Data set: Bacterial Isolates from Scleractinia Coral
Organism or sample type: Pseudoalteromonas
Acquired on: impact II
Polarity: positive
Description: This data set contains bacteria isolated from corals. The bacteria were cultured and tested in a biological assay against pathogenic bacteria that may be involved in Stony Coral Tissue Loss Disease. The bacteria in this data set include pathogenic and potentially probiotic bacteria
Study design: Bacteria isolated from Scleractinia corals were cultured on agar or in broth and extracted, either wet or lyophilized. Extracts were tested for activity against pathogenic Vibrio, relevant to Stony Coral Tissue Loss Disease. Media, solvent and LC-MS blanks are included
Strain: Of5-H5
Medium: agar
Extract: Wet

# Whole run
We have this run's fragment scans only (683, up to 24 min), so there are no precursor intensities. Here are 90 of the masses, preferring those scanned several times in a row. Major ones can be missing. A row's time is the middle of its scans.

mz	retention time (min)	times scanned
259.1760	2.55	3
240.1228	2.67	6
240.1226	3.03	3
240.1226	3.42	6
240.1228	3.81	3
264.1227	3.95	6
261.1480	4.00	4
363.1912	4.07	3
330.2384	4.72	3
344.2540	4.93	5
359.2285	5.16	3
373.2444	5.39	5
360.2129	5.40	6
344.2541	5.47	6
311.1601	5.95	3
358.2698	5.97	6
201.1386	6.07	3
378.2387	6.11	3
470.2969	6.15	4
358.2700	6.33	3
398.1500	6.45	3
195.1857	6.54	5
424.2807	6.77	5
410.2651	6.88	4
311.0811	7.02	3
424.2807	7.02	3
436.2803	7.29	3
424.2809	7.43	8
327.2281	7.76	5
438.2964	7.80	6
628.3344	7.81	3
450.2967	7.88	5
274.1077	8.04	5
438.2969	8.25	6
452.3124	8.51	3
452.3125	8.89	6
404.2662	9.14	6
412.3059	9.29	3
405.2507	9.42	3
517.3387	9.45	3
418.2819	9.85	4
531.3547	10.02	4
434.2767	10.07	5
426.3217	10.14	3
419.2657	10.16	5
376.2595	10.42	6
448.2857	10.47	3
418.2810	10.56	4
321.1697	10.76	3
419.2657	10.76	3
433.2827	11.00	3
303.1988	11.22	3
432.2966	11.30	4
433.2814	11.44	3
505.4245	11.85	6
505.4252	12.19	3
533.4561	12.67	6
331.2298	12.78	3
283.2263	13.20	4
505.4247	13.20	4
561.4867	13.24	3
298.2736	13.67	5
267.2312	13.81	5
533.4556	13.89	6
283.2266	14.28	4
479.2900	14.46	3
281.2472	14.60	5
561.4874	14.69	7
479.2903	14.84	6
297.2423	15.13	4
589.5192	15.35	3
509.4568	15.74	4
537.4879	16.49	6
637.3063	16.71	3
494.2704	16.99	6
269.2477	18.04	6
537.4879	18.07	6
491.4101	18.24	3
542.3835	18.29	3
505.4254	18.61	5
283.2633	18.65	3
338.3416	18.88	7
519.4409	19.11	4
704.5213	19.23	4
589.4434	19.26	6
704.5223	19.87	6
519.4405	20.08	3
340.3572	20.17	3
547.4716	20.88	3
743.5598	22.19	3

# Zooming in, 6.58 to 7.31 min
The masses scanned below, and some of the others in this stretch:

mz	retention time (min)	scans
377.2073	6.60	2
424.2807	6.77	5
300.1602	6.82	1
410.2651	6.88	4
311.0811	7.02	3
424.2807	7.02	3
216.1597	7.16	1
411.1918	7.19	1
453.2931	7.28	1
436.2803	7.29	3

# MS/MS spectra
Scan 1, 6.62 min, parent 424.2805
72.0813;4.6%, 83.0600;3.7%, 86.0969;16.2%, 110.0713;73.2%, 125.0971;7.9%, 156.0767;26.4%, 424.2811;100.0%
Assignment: Ion C22H38N3O5+, likely [M+H]+ of C22H37N3O5; structure open. Likely class: Carboxylic acids and derivatives.
Assigned peaks: m/z 72.0813 C4H10N+; m/z 83.0600 C4H7N2+; m/z 86.0969 C5H12N+; m/z 110.0713 C5H8N3+; m/z 156.0767 C6H10N3O2+; m/z 424.2811 precursor
Chance of each structure for C22H37N3O5 [M+H]+: O=C(O)CCCCCCCCCCCCCCC(=O)NC(Cc1cnc[nH]1)C(=O)O (in silico) 13%; CCCCCCCC(=O)OCCCCCCCC(=O)NC(Cc1cnc[nH]1)C(=O)O (in silico) 3%; none of these 84%

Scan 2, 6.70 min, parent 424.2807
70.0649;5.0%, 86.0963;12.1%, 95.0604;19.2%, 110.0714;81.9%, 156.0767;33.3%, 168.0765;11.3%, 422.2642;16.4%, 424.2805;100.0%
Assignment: Ion C22H38N3O5+, likely [M+H]+ of C22H37N3O5; structure open.
Assigned peaks: m/z 70.0649 C4H8N+; m/z 86.0963 C5H12N+; m/z 95.0604 C5H7N2+; m/z 110.0714 C5H8N3+; m/z 156.0767 C6H10N3O2+; m/z 168.0765 C7H10N3O2+; m/z 424.2805 precursor
Chance of each structure for C22H37N3O5 [M+H]+: O=C(O)CCCCCCCCCCCCCCC(=O)NC(Cc1cnc[nH]1)C(=O)O (in silico) 13%; CCCCCCCC(=O)OCCCCCCCC(=O)NC(Cc1cnc[nH]1)C(=O)O (in silico) 3%; none of these 84%

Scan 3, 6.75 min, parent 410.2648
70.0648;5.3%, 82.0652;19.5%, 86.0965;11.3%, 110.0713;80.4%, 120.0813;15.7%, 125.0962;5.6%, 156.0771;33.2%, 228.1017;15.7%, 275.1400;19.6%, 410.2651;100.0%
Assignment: Ion C21H36N3O5+, likely [M+H]+ of C21H35N3O5; structure open.
Assigned peaks: m/z 70.0648 C4H8N+; m/z 82.0652 C5H8N+; m/z 86.0965 C5H12N+; m/z 110.0713 C5H8N3+; m/z 120.0813 C8H10N+; m/z 125.0962 C8H13O+; m/z 156.0771 C6H10N3O2+; m/z 410.2651 precursor
Chance of each structure for C21H35N3O5 [M+H]+: O=C(O)CCCCCCCCCCCCCC(=O)NC(Cc1cnc[nH]1)C(=O)O (in silico) 18%; none of these 82%

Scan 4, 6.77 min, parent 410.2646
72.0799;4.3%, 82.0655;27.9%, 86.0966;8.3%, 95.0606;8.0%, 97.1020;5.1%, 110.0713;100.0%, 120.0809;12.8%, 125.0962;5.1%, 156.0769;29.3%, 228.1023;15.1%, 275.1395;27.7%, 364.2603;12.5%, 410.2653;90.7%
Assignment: Ion C21H36N3O5+, likely [M+H]+ of C21H35N3O5; structure open.
Assigned peaks: m/z 72.0799 C4H10N+; m/z 82.0655 C5H8N+; m/z 86.0966 C5H12N+; m/z 95.0606 C5H7N2+; m/z 97.1020 C7H13+; m/z 110.0713 C5H8N3+; m/z 120.0809 C8H10N+; m/z 125.0962 C8H13O+; m/z 156.0769 C6H10N3O2+; m/z 364.2603 C20H34N3O3+; m/z 410.2653 precursor
Chance of each structure for C21H35N3O5 [M+H]+: O=C(O)CCCCCCCCCCCCCC(=O)NC(Cc1cnc[nH]1)C(=O)O (in silico) 18%; none of these 82%

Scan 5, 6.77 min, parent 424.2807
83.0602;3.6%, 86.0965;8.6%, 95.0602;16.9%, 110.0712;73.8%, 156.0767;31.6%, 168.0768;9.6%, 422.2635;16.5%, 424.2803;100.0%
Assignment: Ion C22H38N3O5+, likely [M+H]+ of C22H37N3O5; structure open.
Assigned peaks: m/z 83.0602 C4H7N2+; m/z 86.0965 C5H12N+; m/z 95.0602 C5H7N2+; m/z 110.0712 C5H8N3+; m/z 156.0767 C6H10N3O2+; m/z 168.0768 C7H10N3O2+; m/z 424.2803 precursor
Chance of each structure for C22H37N3O5 [M+H]+: O=C(O)CCCCCCCCCCCCCCC(=O)NC(Cc1cnc[nH]1)C(=O)O (in silico) 13%; CCCCCCCC(=O)OCCCCCCCC(=O)NC(Cc1cnc[nH]1)C(=O)O (in silico) 3%; none of these 84%

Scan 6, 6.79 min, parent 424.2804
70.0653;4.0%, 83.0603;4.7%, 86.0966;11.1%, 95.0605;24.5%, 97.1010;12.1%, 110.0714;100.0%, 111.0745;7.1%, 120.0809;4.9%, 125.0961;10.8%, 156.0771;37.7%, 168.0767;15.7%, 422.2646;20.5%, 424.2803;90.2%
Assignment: Ion C22H38N3O5+, likely [M+H]+ of C22H37N3O5; structure open.
Assigned peaks: m/z 70.0653 C4H8N+; m/z 83.0603 C4H7N2+; m/z 86.0966 C5H12N+; m/z 95.0605 C5H7N2+; m/z 97.1010 C7H13+; m/z 110.0714 C5H8N3+; m/z 120.0809 C8H10N+; m/z 125.0961 C8H13O+; m/z 156.0771 C6H10N3O2+; m/z 168.0767 C7H10N3O2+; m/z 424.2803 precursor
Chance of each structure for C22H37N3O5 [M+H]+: O=C(O)CCCCCCCCCCCCCCC(=O)NC(Cc1cnc[nH]1)C(=O)O (in silico) 13%; CCCCCCCC(=O)OCCCCCCCC(=O)NC(Cc1cnc[nH]1)C(=O)O (in silico) 3%; none of these 84%

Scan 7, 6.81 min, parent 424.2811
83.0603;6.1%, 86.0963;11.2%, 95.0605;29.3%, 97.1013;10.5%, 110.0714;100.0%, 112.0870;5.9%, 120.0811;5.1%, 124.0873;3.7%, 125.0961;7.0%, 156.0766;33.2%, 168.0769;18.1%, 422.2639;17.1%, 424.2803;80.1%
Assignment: Ion C22H38N3O5+, likely [M+H]+ of C22H37N3O5; structure open.
Assigned peaks: m/z 83.0603 C4H7N2+; m/z 86.0963 C5H12N+; m/z 95.0605 C5H7N2+; m/z 97.1013 C7H13+; m/z 110.0714 C5H8N3+; m/z 112.0870 C5H10N3+; m/z 120.0811 C8H10N+; m/z 125.0961 C8H13O+; m/z 156.0766 C6H10N3O2+; m/z 168.0769 C7H10N3O2+; m/z 424.2803 precursor
Chance of each structure for C22H37N3O5 [M+H]+: O=C(O)CCCCCCCCCCCCCCC(=O)NC(Cc1cnc[nH]1)C(=O)O (in silico) 13%; CCCCCCCC(=O)OCCCCCCCC(=O)NC(Cc1cnc[nH]1)C(=O)O (in silico) 3%; none of these 84%

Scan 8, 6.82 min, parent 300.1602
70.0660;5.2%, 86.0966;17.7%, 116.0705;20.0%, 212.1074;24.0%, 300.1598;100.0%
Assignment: Best ion formula, uncertain: C18H22NO3+.
Assigned peaks: m/z 70.0660 C4H8N+; m/z 86.0966 C5H12N+; m/z 116.0705 C5H10NO2+; m/z 212.1074 C14H14NO+; m/z 300.1598 precursor
Chance of each structure for C18H21NO3 [M+H]+: CN(C)CCCOc1ccc(C(=O)c2ccccc2)c(O)c1 27%; none of these 73%

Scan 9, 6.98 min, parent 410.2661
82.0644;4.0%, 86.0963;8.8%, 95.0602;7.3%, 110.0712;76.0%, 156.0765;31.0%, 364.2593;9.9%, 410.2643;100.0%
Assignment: Ion C21H36N3O5+, likely [M+H]+ of C21H35N3O5; structure open.
Assigned peaks: m/z 82.0644 C5H8N+; m/z 86.0963 C5H12N+; m/z 95.0602 C5H7N2+; m/z 110.0712 C5H8N3+; m/z 156.0765 C6H10N3O2+; m/z 364.2593 C20H34N3O3+; m/z 410.2643 precursor
Chance of each structure for C21H35N3O5 [M+H]+: O=C(O)CCCCCCCCCCCCCC(=O)NC(Cc1cnc[nH]1)C(=O)O (in silico) 21%; none of these 79%

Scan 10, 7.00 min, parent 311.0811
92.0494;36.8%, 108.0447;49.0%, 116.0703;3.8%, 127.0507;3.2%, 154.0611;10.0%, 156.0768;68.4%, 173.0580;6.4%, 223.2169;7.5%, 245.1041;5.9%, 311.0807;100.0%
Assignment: [M+H]+ of Sulfadimethoxine (C12H14N4O4S); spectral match. c1(OC)nc(NS(=O)(=O)c2ccc(N)cc2)cc(OC)n1.
Assigned peaks: m/z 92.0494 C6H6N+ (*c1ccc(N)cc1); m/z 108.0447 C6H6NO+; m/z 127.0507 C5H7N2O2+; m/z 154.0611 C6H8N3O2+ (*Nc1cc(OC)nc(OC)n1); m/z 156.0768 C6H10N3O2+ (*Nc1cc(OC)nc(OC)n1); m/z 245.1041 C12H13N4O2+; m/z 311.0807 precursor

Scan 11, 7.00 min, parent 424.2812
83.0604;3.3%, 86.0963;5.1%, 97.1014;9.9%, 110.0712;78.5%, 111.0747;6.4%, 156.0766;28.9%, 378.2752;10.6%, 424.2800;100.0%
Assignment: Ion C22H38N3O5+, likely [M+H]+ of C22H37N3O5; structure open.
Assigned peaks: m/z 83.0604 C4H7N2+; m/z 86.0963 C5H12N+; m/z 97.1014 C7H13+; m/z 110.0712 C5H8N3+; m/z 156.0766 C6H10N3O2+; m/z 378.2752 C21H36N3O3+; m/z 424.2800 precursor
Chance of each structure for C22H37N3O5 [M+H]+: O=C(O)CCCCCCCCCCCCCCC(=O)NC(Cc1cnc[nH]1)C(=O)O (in silico) 13%; CCCCCCCC(=O)OCCCCCCCC(=O)NC(Cc1cnc[nH]1)C(=O)O (in silico) 3%; none of these 84%

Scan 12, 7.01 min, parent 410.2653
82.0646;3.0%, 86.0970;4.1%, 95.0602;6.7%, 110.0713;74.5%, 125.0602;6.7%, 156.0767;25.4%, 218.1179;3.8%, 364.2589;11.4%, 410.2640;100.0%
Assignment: Ion C21H36N3O5+, likely [M+H]+ of C21H35N3O5; structure open. Likely class: Carboxylic acids and derivatives.
Assigned peaks: m/z 82.0646 C5H8N+; m/z 86.0970 C5H12N+; m/z 95.0602 C5H7N2+; m/z 110.0713 C5H8N3+; m/z 125.0602 C7H9O2+; m/z 156.0767 C6H10N3O2+; m/z 218.1179 C13H16NO2+; m/z 364.2589 C20H34N3O3+; m/z 410.2640 precursor
Chance of each structure for C21H35N3O5 [M+H]+: O=C(O)CCCCCCCCCCCCCC(=O)NC(Cc1cnc[nH]1)C(=O)O (in silico) 21%; none of these 79%

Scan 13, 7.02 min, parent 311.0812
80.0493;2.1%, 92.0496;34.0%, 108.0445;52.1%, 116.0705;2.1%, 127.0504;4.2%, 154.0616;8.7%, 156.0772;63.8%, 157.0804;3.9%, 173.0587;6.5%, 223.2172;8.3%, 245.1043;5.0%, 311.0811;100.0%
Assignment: C12H14N4O4S, seen as [M+H]+. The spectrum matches Sulfadimethoxine, COc1cc(NS(=O)(=O)c2ccc(N)cc2)nc(OC)n1 (MSI level 2).
Assigned peaks: m/z 80.0493 C5H6N+; m/z 92.0496 C6H6N+ (*c1ccc(N)cc1); m/z 108.0445 C6H6NO+; m/z 127.0504 C5H7N2O2+; m/z 154.0616 C6H8N3O2+ (*Nc1cc(OC)nc(OC)n1); m/z 156.0772 C6H10N3O2+ (*Nc1cc(OC)nc(OC)n1); m/z 245.1043 C12H13N4O2+; m/z 311.0811 precursor

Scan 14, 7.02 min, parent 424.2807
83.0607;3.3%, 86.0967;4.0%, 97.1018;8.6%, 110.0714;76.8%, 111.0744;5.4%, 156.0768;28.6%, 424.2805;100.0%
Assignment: Ion C22H38N3O5+, likely [M+H]+ of C22H37N3O5; structure open.
Assigned peaks: m/z 83.0607 C4H7N2+; m/z 86.0967 C5H12N+; m/z 97.1018 C7H13+; m/z 110.0714 C5H8N3+; m/z 156.0768 C6H10N3O2+; m/z 424.2805 precursor
Chance of each structure for C22H37N3O5 [M+H]+: O=C(O)CCCCCCCCCCCCCCC(=O)NC(Cc1cnc[nH]1)C(=O)O (in silico) 13%; CCCCCCCC(=O)OCCCCCCCC(=O)NC(Cc1cnc[nH]1)C(=O)O (in silico) 3%; none of these 84%

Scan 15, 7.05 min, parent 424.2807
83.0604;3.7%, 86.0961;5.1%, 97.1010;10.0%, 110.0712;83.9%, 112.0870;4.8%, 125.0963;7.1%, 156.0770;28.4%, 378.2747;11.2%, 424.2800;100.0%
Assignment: Ion C22H38N3O5+, likely [M+H]+ of C22H37N3O5; structure open.
Assigned peaks: m/z 83.0604 C4H7N2+; m/z 86.0961 C5H12N+; m/z 97.1010 C7H13+; m/z 110.0712 C5H8N3+; m/z 112.0870 C5H10N3+; m/z 125.0963 C8H13O+; m/z 156.0770 C6H10N3O2+; m/z 378.2747 C21H36N3O3+; m/z 424.2800 precursor
Chance of each structure for C22H37N3O5 [M+H]+: O=C(O)CCCCCCCCCCCCCCC(=O)NC(Cc1cnc[nH]1)C(=O)O (in silico) 13%; CCCCCCCC(=O)OCCCCCCCC(=O)NC(Cc1cnc[nH]1)C(=O)O (in silico) 3%; none of these 84%

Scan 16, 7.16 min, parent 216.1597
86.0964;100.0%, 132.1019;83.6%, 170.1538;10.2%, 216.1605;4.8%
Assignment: Ion C11H22NO3+, likely [M+H]+ of C11H21NO3; structure open. Likely class: Carboxylic acids and derivatives.
Assigned peaks: m/z 86.0964 C5H12N+; m/z 132.1019 C6H14NO2+; m/z 170.1538 C10H20NO+; m/z 216.1605 precursor
Chance of each structure for C11H21NO3 [M+H]+: 4-methyl-2-(3-methylbutanoylamino)pentanoic acid, CC(C)CC(=O)NC(CC(C)C)C(=O)O (in silico) 5%; 4-methyl-2-(2-methylbutanoylamino)pentanoic acid, CCC(C)C(=O)NC(CC(C)C)C(=O)O 5%; none of these 90%

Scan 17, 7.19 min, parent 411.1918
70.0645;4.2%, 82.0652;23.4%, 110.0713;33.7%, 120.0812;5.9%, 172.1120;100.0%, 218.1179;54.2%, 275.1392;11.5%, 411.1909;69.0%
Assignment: Ion C23H27N2O5+, likely [M+H]+ of C23H26N2O5; structure open.
Assigned peaks: m/z 70.0645 C4H8N+; m/z 82.0652 C5H8N+; m/z 120.0812 C8H10N+; m/z 172.1120 C12H14N+; m/z 218.1179 C13H16NO2+; m/z 275.1392 C15H19N2O3+; m/z 411.1909 precursor

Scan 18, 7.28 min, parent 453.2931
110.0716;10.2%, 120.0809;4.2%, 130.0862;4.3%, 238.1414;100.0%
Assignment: Best ion formula, uncertain: C22H42N2NaO6+. This ion alone may not settle the call.
Assigned peaks: m/z 120.0809 C8H10N+; m/z 130.0862 C6H12NO2+; m/z 238.1414 C11H21NNaO3+

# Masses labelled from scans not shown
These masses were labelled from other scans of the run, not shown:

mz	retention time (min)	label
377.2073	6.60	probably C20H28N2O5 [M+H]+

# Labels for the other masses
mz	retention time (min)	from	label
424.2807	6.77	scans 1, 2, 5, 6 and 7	probably C22H37N3O5 [M+H]+
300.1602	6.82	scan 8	tentatively C18H22NO3+
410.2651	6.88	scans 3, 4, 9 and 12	probably C21H35N3O5 [M+H]+
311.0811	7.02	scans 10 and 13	putatively Sulfadimethoxine, C12H14N4O4S [M+H]+, often an added standard
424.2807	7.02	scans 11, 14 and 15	probably C22H37N3O5 [M+H]+
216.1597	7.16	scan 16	probably C11H21NO3 [M+H]+
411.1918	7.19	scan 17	probably C23H26N2O5 [M+H]+
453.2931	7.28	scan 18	tentatively C22H42N2NaO6+
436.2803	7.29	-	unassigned